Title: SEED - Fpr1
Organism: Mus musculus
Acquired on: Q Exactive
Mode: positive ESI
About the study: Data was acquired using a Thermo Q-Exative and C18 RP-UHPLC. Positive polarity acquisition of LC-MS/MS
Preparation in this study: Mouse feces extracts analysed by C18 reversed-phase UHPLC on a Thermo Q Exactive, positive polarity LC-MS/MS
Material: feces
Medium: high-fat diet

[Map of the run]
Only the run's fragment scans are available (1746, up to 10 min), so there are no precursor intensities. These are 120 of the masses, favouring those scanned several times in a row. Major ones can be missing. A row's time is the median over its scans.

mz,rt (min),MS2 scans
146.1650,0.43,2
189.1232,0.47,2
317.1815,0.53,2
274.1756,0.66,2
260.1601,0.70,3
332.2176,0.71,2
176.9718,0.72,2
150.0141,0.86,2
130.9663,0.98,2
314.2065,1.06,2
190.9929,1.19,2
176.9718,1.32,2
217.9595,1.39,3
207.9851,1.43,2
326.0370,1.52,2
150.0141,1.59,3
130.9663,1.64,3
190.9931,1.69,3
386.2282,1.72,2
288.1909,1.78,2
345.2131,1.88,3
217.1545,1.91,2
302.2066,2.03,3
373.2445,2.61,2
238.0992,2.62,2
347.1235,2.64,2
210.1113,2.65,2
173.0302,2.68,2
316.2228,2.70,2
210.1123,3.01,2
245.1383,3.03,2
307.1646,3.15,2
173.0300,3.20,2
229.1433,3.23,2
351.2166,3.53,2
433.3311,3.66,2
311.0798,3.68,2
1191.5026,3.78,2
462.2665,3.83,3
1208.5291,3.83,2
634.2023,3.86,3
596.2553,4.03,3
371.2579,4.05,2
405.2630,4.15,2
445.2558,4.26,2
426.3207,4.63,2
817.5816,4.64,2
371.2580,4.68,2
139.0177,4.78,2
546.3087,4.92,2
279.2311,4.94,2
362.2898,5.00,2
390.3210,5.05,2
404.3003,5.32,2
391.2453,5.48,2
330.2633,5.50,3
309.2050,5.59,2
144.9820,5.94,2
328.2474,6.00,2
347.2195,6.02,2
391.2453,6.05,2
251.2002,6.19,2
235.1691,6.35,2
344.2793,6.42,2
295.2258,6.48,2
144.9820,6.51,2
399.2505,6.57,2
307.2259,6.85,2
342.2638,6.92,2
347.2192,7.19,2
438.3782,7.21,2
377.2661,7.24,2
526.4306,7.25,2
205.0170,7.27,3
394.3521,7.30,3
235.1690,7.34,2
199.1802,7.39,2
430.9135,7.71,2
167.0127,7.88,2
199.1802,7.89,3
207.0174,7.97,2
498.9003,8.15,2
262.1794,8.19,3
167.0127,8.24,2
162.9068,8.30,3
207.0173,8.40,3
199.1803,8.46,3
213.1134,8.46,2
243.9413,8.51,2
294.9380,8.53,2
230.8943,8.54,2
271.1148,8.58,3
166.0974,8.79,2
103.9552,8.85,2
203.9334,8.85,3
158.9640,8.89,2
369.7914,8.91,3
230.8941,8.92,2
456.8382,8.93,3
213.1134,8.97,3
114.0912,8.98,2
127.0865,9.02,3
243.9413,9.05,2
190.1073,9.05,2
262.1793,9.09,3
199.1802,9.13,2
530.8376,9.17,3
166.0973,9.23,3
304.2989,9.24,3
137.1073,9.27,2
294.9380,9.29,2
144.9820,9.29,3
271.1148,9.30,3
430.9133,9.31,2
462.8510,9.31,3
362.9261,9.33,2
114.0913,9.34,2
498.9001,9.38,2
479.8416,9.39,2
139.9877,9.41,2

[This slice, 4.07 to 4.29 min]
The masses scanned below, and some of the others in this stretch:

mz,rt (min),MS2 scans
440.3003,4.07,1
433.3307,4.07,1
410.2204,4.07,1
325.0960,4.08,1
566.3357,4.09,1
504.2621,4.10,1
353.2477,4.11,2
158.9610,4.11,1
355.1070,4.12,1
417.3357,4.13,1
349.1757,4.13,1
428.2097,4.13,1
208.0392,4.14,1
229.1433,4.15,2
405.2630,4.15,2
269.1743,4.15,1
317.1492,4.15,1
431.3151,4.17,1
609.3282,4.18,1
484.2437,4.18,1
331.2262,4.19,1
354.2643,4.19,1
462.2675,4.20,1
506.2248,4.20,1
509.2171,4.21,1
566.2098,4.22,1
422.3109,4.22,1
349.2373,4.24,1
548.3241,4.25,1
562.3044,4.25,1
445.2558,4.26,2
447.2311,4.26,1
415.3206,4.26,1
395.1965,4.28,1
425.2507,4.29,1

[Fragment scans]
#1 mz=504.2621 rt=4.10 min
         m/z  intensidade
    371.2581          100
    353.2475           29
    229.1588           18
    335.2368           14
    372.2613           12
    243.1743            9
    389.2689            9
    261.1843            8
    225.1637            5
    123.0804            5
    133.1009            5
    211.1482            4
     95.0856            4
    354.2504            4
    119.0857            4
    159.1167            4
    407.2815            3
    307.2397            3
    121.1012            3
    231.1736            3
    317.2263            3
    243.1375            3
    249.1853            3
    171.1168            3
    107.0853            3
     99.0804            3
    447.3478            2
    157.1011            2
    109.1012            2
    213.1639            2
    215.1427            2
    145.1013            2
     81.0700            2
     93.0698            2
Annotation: Ion formula C24H42NO8S+; adduct and structure open.

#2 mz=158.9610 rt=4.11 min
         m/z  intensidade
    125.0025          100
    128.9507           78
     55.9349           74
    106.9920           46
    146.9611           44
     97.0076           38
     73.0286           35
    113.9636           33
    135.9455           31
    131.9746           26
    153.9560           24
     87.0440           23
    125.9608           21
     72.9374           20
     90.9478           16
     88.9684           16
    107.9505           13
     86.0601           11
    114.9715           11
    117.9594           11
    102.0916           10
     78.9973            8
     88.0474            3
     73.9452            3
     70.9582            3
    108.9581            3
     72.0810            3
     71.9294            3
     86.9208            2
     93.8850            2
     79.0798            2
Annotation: Likely inorganic or metal-containing ion.

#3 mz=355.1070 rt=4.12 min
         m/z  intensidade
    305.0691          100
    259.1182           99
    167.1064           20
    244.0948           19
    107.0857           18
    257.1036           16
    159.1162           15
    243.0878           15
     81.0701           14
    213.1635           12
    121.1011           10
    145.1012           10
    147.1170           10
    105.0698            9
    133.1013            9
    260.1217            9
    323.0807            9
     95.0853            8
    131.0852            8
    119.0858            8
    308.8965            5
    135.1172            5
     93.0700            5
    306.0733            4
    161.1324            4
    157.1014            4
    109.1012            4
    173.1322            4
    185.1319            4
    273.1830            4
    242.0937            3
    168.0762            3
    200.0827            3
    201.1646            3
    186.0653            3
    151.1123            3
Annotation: Ion C14H19N4O5S+, likely [M+H]+ of C14H18N4O5S; structure open.
Peak assignments: 81.0701 C6H9+; 93.0700 C7H9+; 95.0853 C7H11+; 105.0698 C8H9+; 107.0857 C8H11+; 109.1012 C8H13+; 119.0858 C9H11+; 121.1011 C9H13+; 131.0852 C10H11+; 133.1013 C10H13+; 135.1172 C10H15+; 145.1012 C11H13+; 147.1170 C11H15+; 157.1014 C12H13+; 159.1162 C12H15+; 161.1324 C12H17+; 167.1064 C10H15O2+; 243.0878 C12H11N4O2+; 244.0948 C12H12N4O2+•; 257.1036 C13H13N4O2+; 259.1182 C13H15N4O2+; 305.0691 C13H13N4O3S+; 323.0807 C13H15N4O4S+

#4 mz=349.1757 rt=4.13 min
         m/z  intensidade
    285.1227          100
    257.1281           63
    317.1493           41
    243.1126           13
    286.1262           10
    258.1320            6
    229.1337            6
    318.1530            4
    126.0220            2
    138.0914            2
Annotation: Ion C18H25N2O5+, likely [M+H]+ of C18H24N2O5; structure open.
Peak assignments: 229.1337 C14H17N2O+; 243.1126 C14H15N2O2+; 257.1281 C15H17N2O2+; 285.1227 C16H17N2O3+; 317.1493 C17H21N2O4+

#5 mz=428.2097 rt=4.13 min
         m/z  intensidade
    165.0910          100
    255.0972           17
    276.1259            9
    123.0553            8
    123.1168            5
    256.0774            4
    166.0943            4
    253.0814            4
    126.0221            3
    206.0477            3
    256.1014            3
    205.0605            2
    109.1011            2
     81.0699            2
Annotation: Ion formula C21H34NO6S+; adduct and structure open.
Peak assignments: 123.1168 C9H15+; 165.0910 C10H13O2+; 276.1259 C12H22NO4S+

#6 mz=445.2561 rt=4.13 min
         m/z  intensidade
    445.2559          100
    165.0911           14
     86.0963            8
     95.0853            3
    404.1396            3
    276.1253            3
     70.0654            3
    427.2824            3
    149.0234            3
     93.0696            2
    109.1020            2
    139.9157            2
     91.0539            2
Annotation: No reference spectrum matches. No confident formula. By mass alone: 95.0853 C7H11+, 93.0696 C7H9+, 91.0539 C7H7+, 86.0963 C5H12N+, 70.0654 C4H8N+.

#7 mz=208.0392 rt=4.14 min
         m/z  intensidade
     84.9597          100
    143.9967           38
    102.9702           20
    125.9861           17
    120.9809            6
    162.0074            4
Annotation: Reads as calcium adduct ion (CaC7H10N3O2+).

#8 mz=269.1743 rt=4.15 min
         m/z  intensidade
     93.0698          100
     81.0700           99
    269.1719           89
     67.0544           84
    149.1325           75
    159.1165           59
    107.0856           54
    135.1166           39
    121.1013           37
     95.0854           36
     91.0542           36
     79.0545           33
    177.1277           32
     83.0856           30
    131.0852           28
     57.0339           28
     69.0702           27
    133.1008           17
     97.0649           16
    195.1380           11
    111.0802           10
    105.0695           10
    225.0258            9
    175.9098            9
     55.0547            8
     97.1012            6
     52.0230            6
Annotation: Level 3: related to MG 18:3, with -C6H12 (-84.0939 Da). Formula C15H24O4, [M+H]+. The scaffold is a hypothesis.
Peak assignments: 55.0547 C4H7+; 57.0339 C3H5O+; 67.0544 C5H7+; 69.0702 C5H9+; 79.0545 C6H7+; 81.0700 C6H9+; 83.0856 C6H11+; 91.0542 C7H7+; 93.0698 C7H9+; 95.0854 C7H11+; 97.1012 C7H13+; 105.0695 C8H9+; 107.0856 C8H11+; 111.0802 C7H11O+; 121.1013 C9H13+; 131.0852 C10H11+; 133.1008 C10H13+; 135.1166 C10H15+; 149.1325 C11H17+; 159.1165 C12H15+; 177.1277 C12H17O+; 269.1719 C15H25O4+ (precursor)

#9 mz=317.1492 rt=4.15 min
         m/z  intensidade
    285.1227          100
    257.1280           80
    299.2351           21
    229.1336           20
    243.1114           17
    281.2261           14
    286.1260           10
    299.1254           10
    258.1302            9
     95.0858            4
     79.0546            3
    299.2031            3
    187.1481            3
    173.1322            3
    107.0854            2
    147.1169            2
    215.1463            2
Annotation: Ion C17H21N2O4+, likely [M+H]+ of C17H20N2O4; structure open.
Peak assignments: 229.1336 C14H17N2O+; 257.1280 C15H17N2O2+; 285.1227 C16H17N2O3+

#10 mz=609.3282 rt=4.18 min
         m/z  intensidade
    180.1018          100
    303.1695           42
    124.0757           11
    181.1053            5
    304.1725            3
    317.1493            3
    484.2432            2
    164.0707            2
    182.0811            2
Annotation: Ion formula probably C33H45N4O7+.
Peak assignments: 124.0757 C7H10NO+; 180.1018 C10H14NO2+; 303.1695 C17H23N2O3+

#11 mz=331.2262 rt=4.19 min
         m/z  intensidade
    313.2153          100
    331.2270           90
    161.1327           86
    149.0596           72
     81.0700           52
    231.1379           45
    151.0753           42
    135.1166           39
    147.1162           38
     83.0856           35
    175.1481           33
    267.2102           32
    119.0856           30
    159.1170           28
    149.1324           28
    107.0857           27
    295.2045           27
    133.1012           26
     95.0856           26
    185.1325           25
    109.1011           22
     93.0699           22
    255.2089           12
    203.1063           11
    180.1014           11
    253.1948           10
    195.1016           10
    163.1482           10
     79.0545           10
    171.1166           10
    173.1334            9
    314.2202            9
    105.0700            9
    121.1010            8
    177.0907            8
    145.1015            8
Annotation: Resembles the [M+H-H2O]+ spectrum of Androsterone (CC12CCC3C(CCC4CC(O)CCC43C)C1CCC2=O, m/z 273.2213); the precursor differs by +C2H2O2. Ion formula C21H31O3+. The link is tentative.
Peak assignments: 79.0545 C6H7+; 81.0700 C6H9+; 83.0856 C6H11+; 93.0699 C7H9+; 95.0856 C7H11+; 105.0700 C8H9+; 107.0857 C8H11+; 109.1011 C8H13+; 119.0856 C9H11+; 121.1010 C9H13+; 133.1012 C10H13+; 135.1166 C10H15+; 145.1015 C11H13+; 147.1162 C11H15+; 149.0596 C9H9O2+; 149.1324 C11H17+; 151.0753 C9H11O2+; 159.1170 C12H15+; 161.1327 C12H17+; 163.1482 C12H19+; 171.1166 C13H15+; 175.1481 C13H19+; 177.0907 C11H13O2+; 185.1325 C14H17+; 195.1016 C11H15O3+; 203.1063 C13H15O2+; 231.1379 C15H19O2+; 313.2153 C21H29O2+; 331.2270 C21H31O3+ (precursor)

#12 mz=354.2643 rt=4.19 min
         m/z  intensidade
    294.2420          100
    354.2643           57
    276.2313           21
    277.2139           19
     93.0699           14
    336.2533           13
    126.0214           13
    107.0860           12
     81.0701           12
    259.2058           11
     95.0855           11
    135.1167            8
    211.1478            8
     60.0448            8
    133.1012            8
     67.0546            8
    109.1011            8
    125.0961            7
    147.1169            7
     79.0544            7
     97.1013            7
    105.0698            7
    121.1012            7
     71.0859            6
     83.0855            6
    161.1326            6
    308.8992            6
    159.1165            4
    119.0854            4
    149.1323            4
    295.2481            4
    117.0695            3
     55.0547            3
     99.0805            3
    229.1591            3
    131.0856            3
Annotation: Ion formula C20H36NO4+; adduct and structure open.
Peak assignments: 60.0448 C2H6NO+; 67.0546 C5H7+; 71.0859 C5H11+; 79.0544 C6H7+; 81.0701 C6H9+; 83.0855 C6H11+; 93.0699 C7H9+; 95.0855 C7H11+; 97.1013 C7H13+; 105.0698 C8H9+; 107.0860 C8H11+; 109.1011 C8H13+; 121.1012 C9H13+; 125.0961 C8H13O+; 133.1012 C10H13+; 135.1167 C10H15+; 147.1169 C11H15+; 161.1326 C12H17+; 259.2058 C18H27O+; 276.2313 C18H30NO+; 294.2420 C18H32NO2+; 336.2533 C20H34NO3+; 354.2643 C20H36NO4+ (precursor)

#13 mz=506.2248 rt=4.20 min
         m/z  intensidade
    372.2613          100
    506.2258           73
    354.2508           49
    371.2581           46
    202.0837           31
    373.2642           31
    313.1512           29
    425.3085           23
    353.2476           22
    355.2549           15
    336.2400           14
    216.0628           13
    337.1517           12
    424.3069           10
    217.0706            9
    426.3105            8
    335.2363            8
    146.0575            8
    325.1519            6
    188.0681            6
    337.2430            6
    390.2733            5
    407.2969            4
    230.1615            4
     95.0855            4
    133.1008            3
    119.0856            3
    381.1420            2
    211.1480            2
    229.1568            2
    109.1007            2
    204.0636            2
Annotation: Ion C26H33N3NaO6+, likely [M+Na]+ of C26H33N3O6; structure open.

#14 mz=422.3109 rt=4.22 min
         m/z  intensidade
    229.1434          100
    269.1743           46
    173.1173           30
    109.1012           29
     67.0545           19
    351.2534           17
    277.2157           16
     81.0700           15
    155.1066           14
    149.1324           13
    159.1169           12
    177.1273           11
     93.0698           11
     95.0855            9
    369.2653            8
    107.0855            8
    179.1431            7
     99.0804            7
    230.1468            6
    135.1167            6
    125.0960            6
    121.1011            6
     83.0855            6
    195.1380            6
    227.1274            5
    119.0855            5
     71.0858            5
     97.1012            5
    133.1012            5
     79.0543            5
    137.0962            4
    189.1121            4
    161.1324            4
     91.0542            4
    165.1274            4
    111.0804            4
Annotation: Probably MG 18:1;O3, C21H40O7, as [M+NH4]+.
Peak assignments: 67.0545 C5H7+; 71.0858 C5H11+; 79.0543 C6H7+; 81.0700 C6H9+; 83.0855 C6H11+; 91.0542 C7H7+; 93.0698 C7H9+; 95.0855 C7H11+; 97.1012 C7H13+; 99.0804 C6H11O+; 107.0855 C8H11+; 109.1012 C8H13+; 119.0855 C9H11+; 121.1011 C9H13+; 125.0960 C8H13O+; 133.1012 C10H13+; 135.1167 C10H15+; 137.0962 C9H13O+; 149.1324 C11H17+; 155.1066 C9H15O2+; 159.1169 C12H15+; 161.1324 C12H17+; 165.1274 C11H17O+; 173.1173 C9H17O3+; 177.1273 C12H17O+; 179.1431 C12H19O+; 189.1121 C9H17O4+; 195.1380 C12H19O2+; 227.1274 C12H19O4+; 229.1434 C12H21O4+; 277.2157 C18H29O2+; 351.2534 C21H35O4+

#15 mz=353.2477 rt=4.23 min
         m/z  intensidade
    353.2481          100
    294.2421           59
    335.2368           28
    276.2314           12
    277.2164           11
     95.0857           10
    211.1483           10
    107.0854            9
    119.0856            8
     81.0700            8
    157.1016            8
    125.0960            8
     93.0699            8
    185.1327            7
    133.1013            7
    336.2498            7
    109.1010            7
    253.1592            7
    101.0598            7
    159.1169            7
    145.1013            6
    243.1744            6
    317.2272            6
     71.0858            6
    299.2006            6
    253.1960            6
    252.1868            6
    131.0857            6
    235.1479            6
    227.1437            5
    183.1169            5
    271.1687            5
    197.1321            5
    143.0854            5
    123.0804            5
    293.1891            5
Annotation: Ion formula probably C24H33O2+. A better scan would help confirm this.
Peak assignments: 71.0858 C5H11+; 81.0700 C6H9+; 93.0699 C7H9+; 95.0857 C7H11+; 101.0598 C5H9O2+; 107.0854 C8H11+; 109.1010 C8H13+; 119.0856 C9H11+; 123.0804 C8H11O+; 125.0960 C8H13O+; 131.0857 C10H11+; 133.1013 C10H13+; 143.0854 C11H11+; 145.1013 C11H13+; 157.1016 C12H13+; 159.1169 C12H15+; 183.1169 C14H15+; 185.1327 C14H17+; 197.1321 C15H17+; 211.1483 C16H19+; 227.1437 C16H19O+; 235.1479 C18H19+; 243.1744 C17H23O+; 253.1592 C18H21O+; 253.1960 C19H25+; 271.1687 C18H23O2+; 277.2164 C18H29O2+; 293.1891 C21H25O+; 299.2006 C20H27O2+; 317.2272 C24H29+; 335.2368 C24H31O+; 353.2481 C24H33O2+ (precursor)

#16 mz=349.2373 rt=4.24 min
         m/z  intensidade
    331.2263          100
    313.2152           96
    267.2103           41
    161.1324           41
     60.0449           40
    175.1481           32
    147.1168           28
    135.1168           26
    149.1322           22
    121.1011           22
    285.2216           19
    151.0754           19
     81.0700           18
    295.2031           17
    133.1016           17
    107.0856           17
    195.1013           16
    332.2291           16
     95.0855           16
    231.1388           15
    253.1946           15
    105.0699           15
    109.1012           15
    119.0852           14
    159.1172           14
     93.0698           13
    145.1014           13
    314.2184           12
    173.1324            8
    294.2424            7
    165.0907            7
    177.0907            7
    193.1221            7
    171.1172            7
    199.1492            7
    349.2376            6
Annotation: Ion formula C21H33O4+; adduct and structure open.
Peak assignments: 81.0700 C6H9+; 93.0698 C7H9+; 95.0855 C7H11+; 105.0699 C8H9+; 107.0856 C8H11+; 109.1012 C8H13+; 119.0852 C9H11+; 121.1011 C9H13+; 133.1016 C10H13+; 135.1168 C10H15+; 145.1014 C11H13+; 147.1168 C11H15+; 149.1322 C11H17+; 151.0754 C9H11O2+; 159.1172 C12H15+; 161.1324 C12H17+; 165.0907 C10H13O2+; 171.1172 C13H15+; 173.1324 C13H17+; 175.1481 C13H19+; 177.0907 C11H13O2+; 193.1221 C12H17O2+; 195.1013 C11H15O3+; 231.1388 C15H19O2+; 253.1946 C19H25+; 267.2103 C20H27+; 285.2216 C20H29O+; 313.2152 C21H29O2+; 331.2263 C21H31O3+; 349.2376 C21H33O4+ (precursor)

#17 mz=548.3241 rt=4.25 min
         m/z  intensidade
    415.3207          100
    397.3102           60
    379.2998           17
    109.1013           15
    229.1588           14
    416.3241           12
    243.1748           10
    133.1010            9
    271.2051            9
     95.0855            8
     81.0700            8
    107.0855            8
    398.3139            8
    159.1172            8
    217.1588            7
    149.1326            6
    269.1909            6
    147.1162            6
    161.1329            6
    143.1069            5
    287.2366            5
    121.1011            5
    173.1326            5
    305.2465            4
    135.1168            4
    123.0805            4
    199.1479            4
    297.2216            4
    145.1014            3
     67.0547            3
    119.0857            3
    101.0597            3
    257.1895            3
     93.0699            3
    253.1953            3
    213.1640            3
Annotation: Ion C27H50NO8S+, likely [M+NH4]+ of C27H46O8S; structure open.

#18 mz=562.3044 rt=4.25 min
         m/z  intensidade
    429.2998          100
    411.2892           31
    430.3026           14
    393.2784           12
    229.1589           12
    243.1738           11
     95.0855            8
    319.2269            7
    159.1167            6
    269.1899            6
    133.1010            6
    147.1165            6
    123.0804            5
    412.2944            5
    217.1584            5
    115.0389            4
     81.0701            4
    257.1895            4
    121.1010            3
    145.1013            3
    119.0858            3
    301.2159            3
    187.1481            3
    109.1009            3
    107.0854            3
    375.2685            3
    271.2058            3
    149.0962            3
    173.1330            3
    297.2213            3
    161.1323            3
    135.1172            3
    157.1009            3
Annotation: Ion C27H48NO9S+, likely [M+NH4]+ of C27H44O9S; structure open.

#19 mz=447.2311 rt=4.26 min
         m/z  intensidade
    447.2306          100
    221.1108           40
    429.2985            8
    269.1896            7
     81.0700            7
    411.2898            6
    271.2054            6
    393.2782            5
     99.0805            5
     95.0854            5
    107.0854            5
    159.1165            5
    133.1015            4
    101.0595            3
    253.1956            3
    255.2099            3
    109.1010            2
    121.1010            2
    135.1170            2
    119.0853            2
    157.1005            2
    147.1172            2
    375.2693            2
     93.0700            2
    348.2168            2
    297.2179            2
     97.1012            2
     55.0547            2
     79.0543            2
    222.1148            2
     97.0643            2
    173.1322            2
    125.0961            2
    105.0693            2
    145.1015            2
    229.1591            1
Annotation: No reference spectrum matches. Tentative formulas, best first: C24H35N2O4S+ 0.43. By mass alone: 159.1165 C12H15+, 157.1005 C12H13+, 147.1172 C11H15+, 135.1170 C10H15+, 133.1015 C10H13+, 121.1010 C9H13+, 119.0853 C9H11+, 109.1010 C8H13+, 107.0854 C8H11+, 101.0595 C5H9O2+, 99.0805 C6H11O+, 95.0854 C7H11+, 93.0700 C7H9+, 81.0700 C6H9+.

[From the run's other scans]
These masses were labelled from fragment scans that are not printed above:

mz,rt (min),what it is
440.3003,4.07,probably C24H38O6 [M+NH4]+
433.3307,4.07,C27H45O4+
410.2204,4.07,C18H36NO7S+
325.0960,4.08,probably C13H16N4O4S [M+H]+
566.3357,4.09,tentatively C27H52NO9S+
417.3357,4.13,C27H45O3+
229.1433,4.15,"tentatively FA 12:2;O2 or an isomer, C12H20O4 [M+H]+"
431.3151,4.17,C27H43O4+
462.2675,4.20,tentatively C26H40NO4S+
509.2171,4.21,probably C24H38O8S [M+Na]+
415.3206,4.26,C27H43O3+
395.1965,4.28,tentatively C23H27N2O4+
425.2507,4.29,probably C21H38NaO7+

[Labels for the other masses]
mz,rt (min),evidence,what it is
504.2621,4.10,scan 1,probably C24H42NO8S+
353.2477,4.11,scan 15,tentatively C24H33O2+
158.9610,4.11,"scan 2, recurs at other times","probably an inorganic or metal-containing ion (perhaps background, or a peak's tail)"
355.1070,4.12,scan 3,probably C14H18N4O5S [M+H]+
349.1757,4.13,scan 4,probably C18H24N2O5 [M+H]+
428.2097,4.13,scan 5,C21H34NO6S+
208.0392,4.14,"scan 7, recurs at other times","probably a calcium adduct ion (perhaps background, or a peak's tail)"
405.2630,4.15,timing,probably [M+H-H2O]+ of the molecule that gives 440.3003 (C24H38O6)
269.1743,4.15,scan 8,probably C15H24O4 [M+H]+
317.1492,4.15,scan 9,probably C17H20N2O4 [M+H]+
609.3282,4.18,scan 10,tentatively C33H45N4O7+
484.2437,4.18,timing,probably [M+H]+ of the molecule that gives 506.2248 (C26H33N3O6)
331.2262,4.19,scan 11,C21H31O3+
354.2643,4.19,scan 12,C20H36NO4+
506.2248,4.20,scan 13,probably C26H33N3O6 [M+Na]+
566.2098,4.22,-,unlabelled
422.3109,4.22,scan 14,"likely MG 18:1;O3, C21H40O7 [M+NH4]+"
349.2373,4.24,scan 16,C21H33O4+
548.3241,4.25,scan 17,probably C27H46O8S [M+NH4]+
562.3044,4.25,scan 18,probably C27H44O9S [M+NH4]+
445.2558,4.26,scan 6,unlabelled
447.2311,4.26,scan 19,unlabelled

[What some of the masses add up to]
- At 4.07 min, 2 masses probably come from one molecule, C24H38O6: 440.3003 [M+NH4]+ and 405.2630 [M+H-H2O]+.
- At 4.20 min, 2 masses probably come from one molecule, C26H33N3O6: 506.2248 [M+Na]+ and 484.2437 [M+H]+.